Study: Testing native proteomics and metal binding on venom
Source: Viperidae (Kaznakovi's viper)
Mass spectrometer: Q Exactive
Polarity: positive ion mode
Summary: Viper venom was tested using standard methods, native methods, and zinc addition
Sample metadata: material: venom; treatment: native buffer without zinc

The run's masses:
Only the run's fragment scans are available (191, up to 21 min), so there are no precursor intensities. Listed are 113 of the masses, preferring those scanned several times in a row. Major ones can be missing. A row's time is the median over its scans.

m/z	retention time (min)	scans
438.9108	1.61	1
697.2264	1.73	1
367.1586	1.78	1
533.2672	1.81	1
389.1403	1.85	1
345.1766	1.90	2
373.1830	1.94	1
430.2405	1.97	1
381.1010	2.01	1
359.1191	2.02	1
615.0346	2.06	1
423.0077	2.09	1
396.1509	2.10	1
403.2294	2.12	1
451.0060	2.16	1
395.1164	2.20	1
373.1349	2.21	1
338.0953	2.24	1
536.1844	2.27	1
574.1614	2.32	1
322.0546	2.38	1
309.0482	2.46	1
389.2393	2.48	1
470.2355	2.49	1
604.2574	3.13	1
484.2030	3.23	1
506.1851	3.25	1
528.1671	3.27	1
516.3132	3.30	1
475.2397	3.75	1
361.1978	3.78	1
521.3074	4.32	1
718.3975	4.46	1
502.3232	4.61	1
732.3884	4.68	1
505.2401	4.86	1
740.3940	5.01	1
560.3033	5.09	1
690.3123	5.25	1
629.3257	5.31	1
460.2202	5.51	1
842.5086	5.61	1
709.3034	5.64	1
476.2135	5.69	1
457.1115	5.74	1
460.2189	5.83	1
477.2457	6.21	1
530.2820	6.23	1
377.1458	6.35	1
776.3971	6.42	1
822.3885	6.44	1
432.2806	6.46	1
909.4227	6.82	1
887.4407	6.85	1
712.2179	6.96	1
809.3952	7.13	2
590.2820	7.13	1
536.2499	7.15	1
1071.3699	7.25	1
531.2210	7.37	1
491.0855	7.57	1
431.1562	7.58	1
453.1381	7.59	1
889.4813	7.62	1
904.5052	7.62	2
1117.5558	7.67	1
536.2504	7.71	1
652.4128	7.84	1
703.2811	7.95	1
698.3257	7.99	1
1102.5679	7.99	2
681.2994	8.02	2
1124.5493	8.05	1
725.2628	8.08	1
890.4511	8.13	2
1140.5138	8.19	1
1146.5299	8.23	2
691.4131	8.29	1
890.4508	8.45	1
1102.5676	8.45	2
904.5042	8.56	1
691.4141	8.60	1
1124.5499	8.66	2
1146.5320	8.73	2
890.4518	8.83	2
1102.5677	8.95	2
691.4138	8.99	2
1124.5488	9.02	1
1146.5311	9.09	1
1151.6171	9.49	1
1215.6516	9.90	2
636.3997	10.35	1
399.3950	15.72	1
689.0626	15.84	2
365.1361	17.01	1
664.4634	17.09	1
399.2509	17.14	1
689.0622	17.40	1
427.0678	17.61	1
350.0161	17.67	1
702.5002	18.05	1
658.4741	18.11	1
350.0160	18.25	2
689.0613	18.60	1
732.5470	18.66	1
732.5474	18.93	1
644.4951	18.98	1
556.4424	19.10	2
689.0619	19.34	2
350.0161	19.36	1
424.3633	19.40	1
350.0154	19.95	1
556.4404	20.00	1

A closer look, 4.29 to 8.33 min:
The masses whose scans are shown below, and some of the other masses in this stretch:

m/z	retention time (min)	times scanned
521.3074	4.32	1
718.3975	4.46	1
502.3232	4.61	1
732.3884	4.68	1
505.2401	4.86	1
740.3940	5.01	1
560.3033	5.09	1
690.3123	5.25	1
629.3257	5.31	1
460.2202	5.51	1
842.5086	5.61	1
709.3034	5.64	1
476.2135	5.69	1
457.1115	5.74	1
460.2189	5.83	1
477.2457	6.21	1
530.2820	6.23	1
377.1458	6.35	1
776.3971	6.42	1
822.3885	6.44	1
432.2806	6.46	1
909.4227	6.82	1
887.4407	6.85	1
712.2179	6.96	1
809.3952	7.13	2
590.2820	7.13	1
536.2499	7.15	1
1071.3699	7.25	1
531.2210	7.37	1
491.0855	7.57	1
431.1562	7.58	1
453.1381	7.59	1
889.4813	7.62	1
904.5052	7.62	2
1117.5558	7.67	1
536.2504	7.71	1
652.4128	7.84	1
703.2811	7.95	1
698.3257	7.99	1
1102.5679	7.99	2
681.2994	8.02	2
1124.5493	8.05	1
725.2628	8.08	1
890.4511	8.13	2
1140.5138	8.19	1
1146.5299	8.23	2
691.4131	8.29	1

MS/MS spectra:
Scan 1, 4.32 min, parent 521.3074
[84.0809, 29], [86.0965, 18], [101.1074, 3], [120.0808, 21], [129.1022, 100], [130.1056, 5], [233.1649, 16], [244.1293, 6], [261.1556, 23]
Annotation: The ion is C25H41N6O6+. (p = 0.99). Class: Polypeptides.
Assigned peaks: 84.0809 C5H10N+ | 86.0965 C5H12N+ | 120.0808 C8H10N+ | 129.1022 C6H13N2O+ | 233.1649 C14H21N2O+ | 244.1293 C10H18N3O4+ | 261.1556 C10H21N4O4+

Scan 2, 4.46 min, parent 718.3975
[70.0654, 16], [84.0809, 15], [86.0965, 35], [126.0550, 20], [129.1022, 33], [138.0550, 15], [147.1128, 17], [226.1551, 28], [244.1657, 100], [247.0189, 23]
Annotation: Ion C31H56N7O12+, likely [M+H]+ of C31H55N7O12; structure open. (p = 0.98). Class: Polypeptides.
Assigned peaks: 70.0654 C4H8N+ | 84.0809 C5H10N+ | 86.0965 C5H12N+ | 126.0550 C6H8NO2+ | 129.1022 C6H13N2O+ | 138.0550 C7H8NO2+ | 147.1128 C6H15N2O2+ | 226.1551 C11H20N3O2+ | 244.1657 C11H22N3O3+

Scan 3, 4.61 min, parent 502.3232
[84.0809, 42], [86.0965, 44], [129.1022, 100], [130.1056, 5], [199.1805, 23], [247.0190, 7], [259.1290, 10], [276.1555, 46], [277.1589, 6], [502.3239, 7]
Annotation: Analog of isoleucylisoleucyllysine (CCC(C)C(N)C(=O)NC(C(=O)NC(CCCCN)C(=O)O)C(C)CC); mass difference +129.0426, +C5H7NO3. That gives C23H43N5O7 ([M+H]+). The link is tentative.
Assigned peaks: 84.0809 C5H10N+ | 86.0965 C5H12N+ | 129.1022 C6H13N2O+ | 199.1805 C11H23N2O+ | 259.1290 C11H19N2O5+ | 276.1555 C11H22N3O5+ | 502.3239 C23H44N5O7+ precursor

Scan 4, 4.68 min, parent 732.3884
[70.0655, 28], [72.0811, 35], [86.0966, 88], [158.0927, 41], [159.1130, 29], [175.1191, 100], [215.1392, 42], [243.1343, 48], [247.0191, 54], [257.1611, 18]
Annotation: Fragments with one fitting formula: 86.0966 C5H12N+, 72.0811 C4H10N+, 70.0655 C4H8N+.

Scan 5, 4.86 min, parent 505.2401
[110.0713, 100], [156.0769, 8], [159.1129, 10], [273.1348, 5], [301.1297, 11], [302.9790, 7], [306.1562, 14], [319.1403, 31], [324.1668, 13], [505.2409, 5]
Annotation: Ion C23H33N6O7+, likely [M+H]+ of C23H32N6O7; structure open. (p = 0.99). Class: Polypeptides.
Ranked candidates for C23H32N6O7 [M+H]+: CC(C)C(NC(=O)C(N)CO)C(=O)NC(Cc1cnc[nH]1)C(=O)NC(Cc1ccc(O)cc1)C(=O)O (in silico), p=18% | something else, p=82%
Assigned peaks: 110.0713 C5H8N3+ | 156.0769 C6H10N3O2+ | 159.1129 C7H15N2O2+ | 319.1403 C15H19N4O4+ | 324.1668 C14H22N5O4+ | 505.2409 C23H33N6O7+ precursor

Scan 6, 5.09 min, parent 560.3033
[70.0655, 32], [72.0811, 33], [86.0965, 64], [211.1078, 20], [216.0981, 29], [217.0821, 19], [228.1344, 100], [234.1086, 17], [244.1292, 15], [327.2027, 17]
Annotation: Fragments with one fitting formula: 86.0965 C5H12N+, 72.0811 C4H10N+, 70.0655 C4H8N+.

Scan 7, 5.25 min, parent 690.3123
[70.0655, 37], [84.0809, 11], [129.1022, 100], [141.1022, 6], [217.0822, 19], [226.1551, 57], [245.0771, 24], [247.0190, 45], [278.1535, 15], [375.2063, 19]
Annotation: Fragments with one fitting formula: 84.0809 C5H10N+, 70.0655 C4H8N+.

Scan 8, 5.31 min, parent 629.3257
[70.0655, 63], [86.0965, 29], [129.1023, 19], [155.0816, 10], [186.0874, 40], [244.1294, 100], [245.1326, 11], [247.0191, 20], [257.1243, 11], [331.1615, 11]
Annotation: Fragments with one fitting formula: 86.0965 C5H12N+, 70.0655 C4H8N+.

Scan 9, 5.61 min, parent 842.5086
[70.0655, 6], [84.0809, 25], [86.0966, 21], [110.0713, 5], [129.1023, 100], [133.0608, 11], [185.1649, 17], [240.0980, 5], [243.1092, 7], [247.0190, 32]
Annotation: Fragments with one fitting formula: 86.0966 C5H12N+, 84.0809 C5H10N+, 70.0655 C4H8N+.

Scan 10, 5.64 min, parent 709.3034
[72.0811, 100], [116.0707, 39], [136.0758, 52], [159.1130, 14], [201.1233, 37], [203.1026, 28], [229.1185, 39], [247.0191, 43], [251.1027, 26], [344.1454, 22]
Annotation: Fragments with one fitting formula: 116.0707 C5H10NO2+, 72.0811 C4H10N+.

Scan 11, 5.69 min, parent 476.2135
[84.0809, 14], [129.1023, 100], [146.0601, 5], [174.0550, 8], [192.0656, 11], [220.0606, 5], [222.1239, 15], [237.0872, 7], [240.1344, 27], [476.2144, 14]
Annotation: Tentative composition C22H30N5O7+. (p = 0.71).
Assigned peaks: 84.0809 C5H10N+ | 129.1023 C6H13N2O+ | 146.0601 C9H8NO+ | 174.0550 C10H8NO2+ | 192.0656 C10H10NO3+ | 222.1239 C11H16N3O2+ | 237.0872 C11H13N2O4+ | 240.1344 C11H18N3O3+ | 476.2144 C22H30N5O7+ precursor

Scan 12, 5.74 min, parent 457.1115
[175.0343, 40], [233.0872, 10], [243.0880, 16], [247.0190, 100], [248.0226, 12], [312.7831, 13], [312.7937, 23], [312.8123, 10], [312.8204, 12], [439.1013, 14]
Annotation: Tentative composition C17H22N4O9P+. This scan alone may not settle the call.

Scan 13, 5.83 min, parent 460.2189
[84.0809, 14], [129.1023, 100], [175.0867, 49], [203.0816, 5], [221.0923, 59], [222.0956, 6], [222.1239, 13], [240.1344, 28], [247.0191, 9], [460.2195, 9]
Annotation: The ion is C22H30N5O6+. (p = 0.92). Class: Carboxylic acids and derivatives.
Assigned peaks: 84.0809 C5H10N+ | 129.1023 C6H13N2O+ | 175.0867 C10H11N2O+ | 203.0816 C11H11N2O2+ | 221.0923 C11H13N2O3+ | 222.1239 C11H16N3O2+ | 240.1344 C11H18N3O3+ | 460.2195 C22H30N5O6+ precursor

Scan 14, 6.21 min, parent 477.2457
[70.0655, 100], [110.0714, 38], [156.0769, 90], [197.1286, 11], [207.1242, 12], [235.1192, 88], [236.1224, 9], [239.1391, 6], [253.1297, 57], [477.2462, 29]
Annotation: Ion C22H33N6O6+, likely [M+H]+ of C22H32N6O6; structure open. (p = 0.91).
Assigned peaks: 70.0655 C4H8N+ | 110.0714 C5H8N3+ | 156.0769 C6H10N3O2+ | 197.1286 C10H17N2O2+ | 239.1391 C12H19N2O3+ | 253.1297 C11H17N4O3+ | 477.2462 C22H33N6O6+ precursor

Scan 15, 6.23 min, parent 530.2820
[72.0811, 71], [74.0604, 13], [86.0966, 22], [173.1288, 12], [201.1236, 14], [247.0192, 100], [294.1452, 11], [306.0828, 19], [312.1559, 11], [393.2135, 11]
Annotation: Fragments with one fitting formula: 86.0966 C5H12N+, 74.0604 C3H8NO+, 72.0811 C4H10N+.

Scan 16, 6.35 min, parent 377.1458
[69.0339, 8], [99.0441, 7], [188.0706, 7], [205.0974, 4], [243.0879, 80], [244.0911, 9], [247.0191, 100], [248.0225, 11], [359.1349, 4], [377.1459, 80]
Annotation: The ion is C17H21N4O6+.

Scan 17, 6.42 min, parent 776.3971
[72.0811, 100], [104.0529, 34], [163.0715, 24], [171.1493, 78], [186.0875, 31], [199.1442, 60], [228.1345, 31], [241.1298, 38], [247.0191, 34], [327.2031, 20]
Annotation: Fragments with one fitting formula: 72.0811 C4H10N+.

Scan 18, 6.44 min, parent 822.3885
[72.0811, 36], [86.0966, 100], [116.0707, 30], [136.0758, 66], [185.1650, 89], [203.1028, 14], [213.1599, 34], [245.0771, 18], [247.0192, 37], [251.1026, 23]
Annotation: Fragments with one fitting formula: 116.0707 C5H10NO2+, 86.0966 C5H12N+, 72.0811 C4H10N+.

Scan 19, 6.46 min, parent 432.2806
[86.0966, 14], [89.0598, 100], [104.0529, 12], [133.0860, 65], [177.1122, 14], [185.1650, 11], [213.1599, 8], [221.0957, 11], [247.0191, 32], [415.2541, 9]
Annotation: [M+NH4]+ of C18H38O10, probably Nonaethylene glycol, OCCOCCOCCOCCOCCOCCOCCOCCOCCO. (p = 0.82). Class: Organooxygen compounds.
Ranked candidates for C18H38O10 [M+NH4]+: Nonaethylene glycol, OCCOCCOCCOCCOCCOCCOCCOCCOCCO, p=82% | something else, p=18%
Assigned peaks: 89.0598 C4H9O2+ | 133.0860 C6H13O3+ | 177.1122 C8H17O4+ | 415.2541 C18H39O10+ loss of NH3

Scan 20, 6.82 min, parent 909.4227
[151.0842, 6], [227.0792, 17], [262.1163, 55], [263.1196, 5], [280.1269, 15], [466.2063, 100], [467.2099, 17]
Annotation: The ion is C44H58N10NaO10+. (p = 0.96) Class: Carboxylic acids and derivatives.

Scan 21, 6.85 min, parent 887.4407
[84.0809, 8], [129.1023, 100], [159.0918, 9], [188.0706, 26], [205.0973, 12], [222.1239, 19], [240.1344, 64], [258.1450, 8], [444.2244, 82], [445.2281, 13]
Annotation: The ion is C44H59N10O10+. (p = 0.98). Class: Carboxylic acids and derivatives.
Assigned peaks: 84.0809 C5H10N+ | 129.1023 C6H13N2O+ | 159.0918 C10H11N2+ | 188.0706 C11H10NO2+ | 205.0973 C11H13N2O2+

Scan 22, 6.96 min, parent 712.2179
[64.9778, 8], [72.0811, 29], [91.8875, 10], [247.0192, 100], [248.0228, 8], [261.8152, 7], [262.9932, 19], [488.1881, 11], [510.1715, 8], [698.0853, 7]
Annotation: Fragments with one fitting formula: 72.0811 C4H10N+.

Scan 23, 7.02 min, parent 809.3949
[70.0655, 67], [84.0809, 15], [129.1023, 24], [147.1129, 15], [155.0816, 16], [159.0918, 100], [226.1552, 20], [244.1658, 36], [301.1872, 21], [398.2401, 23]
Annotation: The ion is C38H53N10O10+. (p = 0.95). Class: Peptidomimetics.
Assigned peaks: 70.0655 C4H8N+ | 84.0809 C5H10N+ | 129.1023 C6H13N2O+ | 147.1129 C6H15N2O2+ | 155.0816 C7H11N2O2+ | 159.0918 C10H11N2+

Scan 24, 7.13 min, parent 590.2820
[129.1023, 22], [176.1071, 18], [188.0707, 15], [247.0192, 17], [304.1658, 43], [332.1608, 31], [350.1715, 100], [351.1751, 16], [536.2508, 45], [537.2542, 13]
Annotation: Mass differences fit 3 H2O to 536.2508.

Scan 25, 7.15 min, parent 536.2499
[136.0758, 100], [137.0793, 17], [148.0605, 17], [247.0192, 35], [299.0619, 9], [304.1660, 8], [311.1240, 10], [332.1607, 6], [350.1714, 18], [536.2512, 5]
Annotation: Formula candidates: C27H38NO10+ 0.28.

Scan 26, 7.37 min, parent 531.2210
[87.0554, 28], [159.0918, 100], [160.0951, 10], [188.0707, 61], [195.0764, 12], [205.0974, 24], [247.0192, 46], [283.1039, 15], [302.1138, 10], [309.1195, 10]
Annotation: Ion C24H31N6O8+, likely [M+H]+ of C24H30N6O8; structure open. (p = 0.96).
Ranked candidates for C24H30N6O8 [M+H]+: CC(O)C(NC(=O)C1CCC(=O)N1)C(=O)NC(CC(N)=O)C(=O)NC(Cc1c[nH]c2ccccc12)C(=O)O (in silico), p=17% | something else, p=83%
Assigned peaks: 87.0554 C3H7N2O+ | 159.0918 C10H11N2+ | 188.0707 C11H10NO2+ | 195.0764 C9H11N2O3+ | 205.0974 C11H13N2O2+ | 283.1039 C11H15N4O5+ | 302.1138 C15H16N3O4+ | 309.1195 C13H17N4O5+

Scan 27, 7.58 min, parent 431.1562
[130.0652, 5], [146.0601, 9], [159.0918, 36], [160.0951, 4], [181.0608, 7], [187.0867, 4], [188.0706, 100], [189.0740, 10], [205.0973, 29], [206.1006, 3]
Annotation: Ion C20H23N4O7+, likely [M+H]+ of C20H22N4O7; structure open. (p = 0.99). Class: Carboxylic acids and derivatives.
Ranked candidates: O=C(O)CC(NC(=O)C1CCC(=O)N1)C(=O)NC(Cc1c[nH]c2ccccc12)C(=O)O as [M+H]+ (in silico), p=18% | NC(CCC(=O)O)C(=O)NC(CC(=O)O)C(=O)NC(Cc1c[nH]c2ccccc12)C(=O)O as [M+H-H2O]+, p=6% | something else, p=76%
Assigned peaks: 130.0652 C9H8N+ | 146.0601 C9H8NO+ | 159.0918 C10H11N2+ | 181.0608 C8H9N2O3+ | 188.0706 C11H10NO2+ | 205.0973 C11H13N2O2+

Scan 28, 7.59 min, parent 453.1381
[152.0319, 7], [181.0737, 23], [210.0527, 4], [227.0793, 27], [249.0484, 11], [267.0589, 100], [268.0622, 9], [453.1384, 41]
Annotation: Elutes with scan 27, and the two masses fit one molecule, C20H22N4O7, as [M+H]+ there and [M+Na]+ here. So this ion is probably C20H22N4NaO7+.

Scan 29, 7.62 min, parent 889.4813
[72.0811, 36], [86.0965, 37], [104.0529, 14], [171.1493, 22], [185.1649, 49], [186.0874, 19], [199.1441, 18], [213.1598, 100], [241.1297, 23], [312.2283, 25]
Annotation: Ion C38H69N10O12S+, likely [M+H]+ of C38H68N10O12S; structure open. (p = 0.81).
Assigned peaks: 72.0811 C4H10N+ | 86.0965 C5H12N+ | 104.0529 C4H10NS+ | 171.1493 C9H19N2O+ | 185.1649 C10H21N2O+ | 186.0874 C7H12N3O3+ | 199.1441 C10H19N2O2+

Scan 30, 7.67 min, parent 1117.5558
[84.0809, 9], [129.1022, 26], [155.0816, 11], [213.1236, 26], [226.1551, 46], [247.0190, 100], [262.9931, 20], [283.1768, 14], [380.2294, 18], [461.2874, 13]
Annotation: Fragments with one fitting formula: 84.0809 C5H10N+.

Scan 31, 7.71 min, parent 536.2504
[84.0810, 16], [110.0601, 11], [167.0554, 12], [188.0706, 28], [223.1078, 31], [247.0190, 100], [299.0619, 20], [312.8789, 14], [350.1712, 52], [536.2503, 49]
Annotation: Fragments with one fitting formula: 84.0810 C5H10N+.

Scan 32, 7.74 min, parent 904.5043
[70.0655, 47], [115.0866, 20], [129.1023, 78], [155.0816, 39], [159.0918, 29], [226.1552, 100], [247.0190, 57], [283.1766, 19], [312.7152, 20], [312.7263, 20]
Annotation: Ion C45H66N11O9+, likely [M+H]+ of C45H65N11O9; structure open. (p = 0.93). Class: Carboxylic acids and derivatives.
Assigned peaks: 70.0655 C4H8N+ | 115.0866 C5H11N2O+ | 129.1023 C6H13N2O+ | 155.0816 C7H11N2O2+ | 159.0918 C10H11N2+

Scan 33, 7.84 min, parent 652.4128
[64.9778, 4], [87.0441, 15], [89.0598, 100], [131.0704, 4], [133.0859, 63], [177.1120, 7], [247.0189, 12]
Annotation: Formula C28H58O15, ion [M+NH4]+. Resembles HO-PEG14-OH (OCCOCCOCCOCCOCCOCCOCCOCCOCCOCCOCCOCCOCCOCCO) but not peak for peak; possibly an isomer.
Assigned peaks: 87.0441 C4H7O2+ | 89.0598 C4H9O2+ | 131.0704 C6H11O3+ | 133.0859 C6H13O3+ | 177.1120 C8H17O4+

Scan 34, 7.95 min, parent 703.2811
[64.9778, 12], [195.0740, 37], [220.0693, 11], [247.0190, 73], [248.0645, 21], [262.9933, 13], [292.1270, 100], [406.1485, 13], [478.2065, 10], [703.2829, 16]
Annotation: Ion C32H40N8NaO9+, likely [M+Na]+ of C32H40N8O9; structure open. (p = 0.92) Class: Polypeptides. This ion alone may not settle the call.

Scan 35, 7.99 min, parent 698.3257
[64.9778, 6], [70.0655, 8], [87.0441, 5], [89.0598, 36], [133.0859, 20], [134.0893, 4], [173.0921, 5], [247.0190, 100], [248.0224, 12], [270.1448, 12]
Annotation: Comes out with scan 34, and the two masses fit one molecule, C32H40N8O9, as [M+Na]+ there and [M+NH4]+ here. The ion is then C32H44N9O9+.
Assigned peaks: 70.0655 C4H8N+ | 87.0441 C4H7O2+ | 173.0921 C7H13N2O3+

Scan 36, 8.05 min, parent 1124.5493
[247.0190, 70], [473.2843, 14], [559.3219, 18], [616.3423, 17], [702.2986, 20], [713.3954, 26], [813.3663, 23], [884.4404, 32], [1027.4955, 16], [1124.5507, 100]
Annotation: Ion C53H75N13NaO13+, likely [M+Na]+ of C53H75N13O13; structure open. This ion alone may not settle the call. (p = 0.84)

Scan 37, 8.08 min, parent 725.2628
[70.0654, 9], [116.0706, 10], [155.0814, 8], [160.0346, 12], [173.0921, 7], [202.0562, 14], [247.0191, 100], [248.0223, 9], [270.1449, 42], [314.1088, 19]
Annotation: Fragments with one fitting formula: 116.0706 C5H10NO2+, 70.0654 C4H8N+.

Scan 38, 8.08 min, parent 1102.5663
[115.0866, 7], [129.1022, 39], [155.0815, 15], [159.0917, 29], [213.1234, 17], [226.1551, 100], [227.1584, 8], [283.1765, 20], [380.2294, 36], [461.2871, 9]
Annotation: Comes out with scan 36, and the two masses fit one molecule, C53H75N13O13, as [M+Na]+ there and [M+H]+ here. So this ion is probably C53H76N13O13+.
Assigned peaks: 115.0866 C5H11N2O+ | 129.1022 C6H13N2O+ | 155.0815 C7H11N2O2+ | 159.0917 C10H11N2+

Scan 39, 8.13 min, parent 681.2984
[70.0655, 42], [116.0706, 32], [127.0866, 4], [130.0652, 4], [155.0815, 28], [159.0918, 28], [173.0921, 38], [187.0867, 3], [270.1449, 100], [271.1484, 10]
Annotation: Comes out with scan 34, and together they fit one molecule, C32H40N8O9, as [M+Na]+ there and [M+H]+ here. That would make the ion C32H41N8O9+.
Assigned peaks: 70.0655 C4H8N+ | 116.0706 C5H10NO2+ | 127.0866 C6H11N2O+ | 155.0815 C7H11N2O2+ | 159.0918 C10H11N2+ | 173.0921 C7H13N2O3+

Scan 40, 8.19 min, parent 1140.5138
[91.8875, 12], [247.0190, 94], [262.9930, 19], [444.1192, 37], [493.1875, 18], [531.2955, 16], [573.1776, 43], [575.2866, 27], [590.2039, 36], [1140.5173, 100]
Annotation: Tentative composition C58H74N7O17+. (p = 0.66).
Ranked candidates for C58H73N7O17 [M+H]+: Anidulafungin, CCCCCOc1ccc(-c2ccc(-c3ccc(C(=O)NC4CC(O)C(O)NC(=O)C5C(O)C(C)CN5C(=O)C(C(C)O)NC(=O)C(C(O)C(O)c5ccc(O)cc5)NC(=O)C5CC(O)CN5C(=O)C(C(C)O)NC4=O)cc3)cc2)cc1, p=24% | something else, p=76%

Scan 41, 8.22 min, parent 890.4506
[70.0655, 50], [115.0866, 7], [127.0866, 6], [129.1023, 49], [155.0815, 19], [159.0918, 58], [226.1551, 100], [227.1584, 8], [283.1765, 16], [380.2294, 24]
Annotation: The ion is C43H60N11O10+. (p = 0.97).
Assigned peaks: 70.0655 C4H8N+ | 115.0866 C5H11N2O+ | 127.0866 C6H11N2O+ | 129.1023 C6H13N2O+ | 155.0815 C7H11N2O2+ | 159.0918 C10H11N2+

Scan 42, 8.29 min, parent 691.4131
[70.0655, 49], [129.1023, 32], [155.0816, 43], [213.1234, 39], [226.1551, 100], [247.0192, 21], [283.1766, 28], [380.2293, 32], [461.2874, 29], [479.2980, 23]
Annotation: Ion C33H55N8O8+, likely [M+H]+ of C33H54N8O8; structure open. (p = 0.98). Class: Polypeptides.
Ranked candidates for C33H54N8O8 [M+H]+: CC(C)C(NC(=O)C(CCCCN)NC(=O)C1CCCN1C(=O)CNC(=O)C1CCCN1)C(=O)N1CCCC1C(=O)N1CCCC1C(=O)O (in silico), p=21% | something else, p=79%
Assigned peaks: 70.0655 C4H8N+ | 129.1023 C6H13N2O+ | 155.0816 C7H11N2O2+ | 226.1551 C11H20N3O2+

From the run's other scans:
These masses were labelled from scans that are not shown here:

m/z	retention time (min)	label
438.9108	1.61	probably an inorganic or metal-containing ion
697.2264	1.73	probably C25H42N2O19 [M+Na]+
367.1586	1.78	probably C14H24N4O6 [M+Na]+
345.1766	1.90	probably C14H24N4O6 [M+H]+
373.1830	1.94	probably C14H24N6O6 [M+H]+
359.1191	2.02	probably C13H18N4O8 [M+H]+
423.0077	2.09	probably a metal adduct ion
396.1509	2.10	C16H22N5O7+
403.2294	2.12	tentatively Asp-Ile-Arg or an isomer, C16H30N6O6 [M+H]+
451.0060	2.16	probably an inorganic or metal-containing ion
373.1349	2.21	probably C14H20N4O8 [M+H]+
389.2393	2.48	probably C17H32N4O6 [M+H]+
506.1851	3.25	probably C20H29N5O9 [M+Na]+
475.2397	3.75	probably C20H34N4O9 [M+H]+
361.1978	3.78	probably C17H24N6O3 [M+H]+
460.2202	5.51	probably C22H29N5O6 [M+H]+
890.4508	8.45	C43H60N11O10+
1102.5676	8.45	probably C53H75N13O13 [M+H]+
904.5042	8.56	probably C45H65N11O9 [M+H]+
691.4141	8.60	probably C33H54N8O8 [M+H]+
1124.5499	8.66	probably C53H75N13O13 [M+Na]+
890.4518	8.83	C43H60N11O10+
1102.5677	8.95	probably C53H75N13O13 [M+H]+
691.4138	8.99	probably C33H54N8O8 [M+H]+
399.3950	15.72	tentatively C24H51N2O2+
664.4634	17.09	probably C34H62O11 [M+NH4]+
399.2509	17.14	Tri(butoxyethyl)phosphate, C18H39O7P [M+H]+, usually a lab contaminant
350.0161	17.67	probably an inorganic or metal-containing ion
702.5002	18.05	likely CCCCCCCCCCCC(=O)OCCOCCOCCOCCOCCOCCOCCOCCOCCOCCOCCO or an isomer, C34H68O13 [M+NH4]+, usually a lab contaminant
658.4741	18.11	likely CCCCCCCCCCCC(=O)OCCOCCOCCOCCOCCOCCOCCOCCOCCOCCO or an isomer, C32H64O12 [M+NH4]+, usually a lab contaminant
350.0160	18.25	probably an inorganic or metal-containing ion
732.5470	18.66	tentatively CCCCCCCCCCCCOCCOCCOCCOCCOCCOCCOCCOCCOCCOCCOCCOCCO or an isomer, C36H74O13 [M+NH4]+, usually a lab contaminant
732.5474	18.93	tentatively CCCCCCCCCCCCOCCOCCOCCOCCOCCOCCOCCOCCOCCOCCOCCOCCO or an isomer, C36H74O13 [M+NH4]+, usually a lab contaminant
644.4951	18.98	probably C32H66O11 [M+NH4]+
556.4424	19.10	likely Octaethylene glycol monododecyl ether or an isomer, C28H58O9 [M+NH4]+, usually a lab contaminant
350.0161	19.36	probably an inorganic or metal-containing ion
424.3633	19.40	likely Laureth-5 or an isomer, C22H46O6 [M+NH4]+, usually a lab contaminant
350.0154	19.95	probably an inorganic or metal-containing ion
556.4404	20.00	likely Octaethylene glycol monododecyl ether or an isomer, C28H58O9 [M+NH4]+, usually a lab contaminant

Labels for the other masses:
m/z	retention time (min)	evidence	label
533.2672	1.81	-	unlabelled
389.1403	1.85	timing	probably [M+2Na-H]+ of the molecule that gives 345.1766 (C14H24N4O6)
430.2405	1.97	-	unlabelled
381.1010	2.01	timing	probably [M+Na]+ of the molecule that gives 359.1191 (C13H18N4O8)
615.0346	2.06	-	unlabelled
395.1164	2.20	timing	probably [M+Na]+ of the molecule that gives 373.1349 (C14H20N4O8)
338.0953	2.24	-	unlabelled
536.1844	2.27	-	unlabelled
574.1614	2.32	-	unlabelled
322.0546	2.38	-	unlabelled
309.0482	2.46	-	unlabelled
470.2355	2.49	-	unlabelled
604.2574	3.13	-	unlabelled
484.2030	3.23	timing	probably [M+H]+ of the molecule that gives 506.1851 (C20H29N5O9)
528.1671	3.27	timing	probably [M+2Na-H]+ of the molecule that gives 506.1851 (C20H29N5O9)
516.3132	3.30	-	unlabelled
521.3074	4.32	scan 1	C25H41N6O6+
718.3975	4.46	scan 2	probably C31H55N7O12 [M+H]+
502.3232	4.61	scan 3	probably C23H43N5O7 [M+H]+
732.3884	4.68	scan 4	unlabelled
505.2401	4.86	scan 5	probably C23H32N6O7 [M+H]+
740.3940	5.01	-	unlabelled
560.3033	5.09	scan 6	unlabelled
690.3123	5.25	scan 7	unlabelled
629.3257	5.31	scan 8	unlabelled
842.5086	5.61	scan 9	unlabelled
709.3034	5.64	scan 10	unlabelled
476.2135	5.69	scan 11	tentatively C22H30N5O7+
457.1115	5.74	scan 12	tentatively C17H22N4O9P+
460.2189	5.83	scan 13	C22H30N5O6+
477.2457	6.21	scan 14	probably C22H32N6O6 [M+H]+
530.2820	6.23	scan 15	unlabelled
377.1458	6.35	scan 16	probably C17H21N4O6+
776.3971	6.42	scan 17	unlabelled
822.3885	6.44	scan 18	unlabelled
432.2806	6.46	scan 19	likely Nonaethylene glycol, C18H38O10 [M+NH4]+, usually a lab contaminant
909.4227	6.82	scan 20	C44H58N10NaO10+
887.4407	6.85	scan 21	C44H59N10O10+
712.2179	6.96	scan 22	unlabelled
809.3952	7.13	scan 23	C38H53N10O10+
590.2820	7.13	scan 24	unlabelled
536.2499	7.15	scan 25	unlabelled
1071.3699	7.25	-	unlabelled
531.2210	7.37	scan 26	probably C24H30N6O8 [M+H]+
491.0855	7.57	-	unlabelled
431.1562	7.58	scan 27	probably C20H22N4O7 [M+H]+
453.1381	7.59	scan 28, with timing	probably [M+Na]+ of the molecule that gives 431.1562 (C20H22N4O7)
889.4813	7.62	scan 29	probably C38H68N10O12S [M+H]+
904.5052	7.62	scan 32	probably C45H65N11O9 [M+H]+
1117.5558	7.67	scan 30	unlabelled
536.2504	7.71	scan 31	unlabelled
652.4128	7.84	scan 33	tentatively HO-PEG14-OH or an isomer, C28H58O15 [M+NH4]+, usually a lab contaminant
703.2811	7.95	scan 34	probably C32H40N8O9 [M+Na]+
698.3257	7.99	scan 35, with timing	probably [M+NH4]+ of the molecule that gives 703.2811 (C32H40N8O9)
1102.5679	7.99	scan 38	probably C53H75N13O13 [M+H]+
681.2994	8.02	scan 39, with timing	probably [M+H]+ of the molecule that gives 703.2811 (C32H40N8O9)
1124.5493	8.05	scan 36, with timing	probably [M+Na]+ of the molecule that gives 1102.5679 (C53H75N13O13)
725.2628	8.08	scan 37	unlabelled
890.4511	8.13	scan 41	C43H60N11O10+
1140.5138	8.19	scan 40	tentatively C58H74N7O17+
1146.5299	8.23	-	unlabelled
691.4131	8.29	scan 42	probably C33H54N8O8 [M+H]+
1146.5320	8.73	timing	probably [M+2Na-H]+ of the molecule that gives 1124.5499 (C53H75N13O13)
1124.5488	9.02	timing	probably [M+Na]+ of the molecule that gives 1102.5677 (C53H75N13O13)
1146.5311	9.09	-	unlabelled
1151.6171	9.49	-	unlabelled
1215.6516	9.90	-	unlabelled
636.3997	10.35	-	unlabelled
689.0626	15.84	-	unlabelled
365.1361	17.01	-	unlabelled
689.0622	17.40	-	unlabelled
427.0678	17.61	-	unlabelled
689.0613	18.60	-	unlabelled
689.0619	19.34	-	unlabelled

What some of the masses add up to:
- At 1.90 min, 2 masses probably come from one molecule, C14H24N4O6: 345.1766 [M+H]+ and 389.1403 [M+2Na-H]+.
- At 2.02 min, 2 masses probably come from one molecule, C13H18N4O8: 359.1191 [M+H]+ and 381.1010 [M+Na]+.
- At 2.21 min, 2 masses probably come from one molecule, C14H20N4O8: 373.1349 [M+H]+ and 395.1164 [M+Na]+.
- At 3.25 min, 3 masses probably come from one molecule, C20H29N5O9: 506.1851 [M+Na]+, 484.2030 [M+H]+ and 528.1671 [M+2Na-H]+.
- At 7.58 min, 2 masses probably come from one molecule, C20H22N4O7: 431.1562 [M+H]+ and 453.1381 [M+Na]+.
- At 7.95 min, 3 masses probably come from one molecule, C32H40N8O9: 703.2811 [M+Na]+, 681.2994 [M+H]+ and 698.3257 [M+NH4]+.
- At 7.99 min, 2 masses probably come from one molecule, C53H75N13O13: 1102.5679 [M+H]+ and 1124.5493 [M+Na]+.
- At 8.66 min, 2 masses probably come from one molecule, C53H75N13O13: 1124.5499 [M+Na]+ and 1146.5320 [M+2Na-H]+.
- At 8.95 min, 2 masses probably come from one molecule, C53H75N13O13: 1102.5677 [M+H]+ and 1124.5488 [M+Na]+.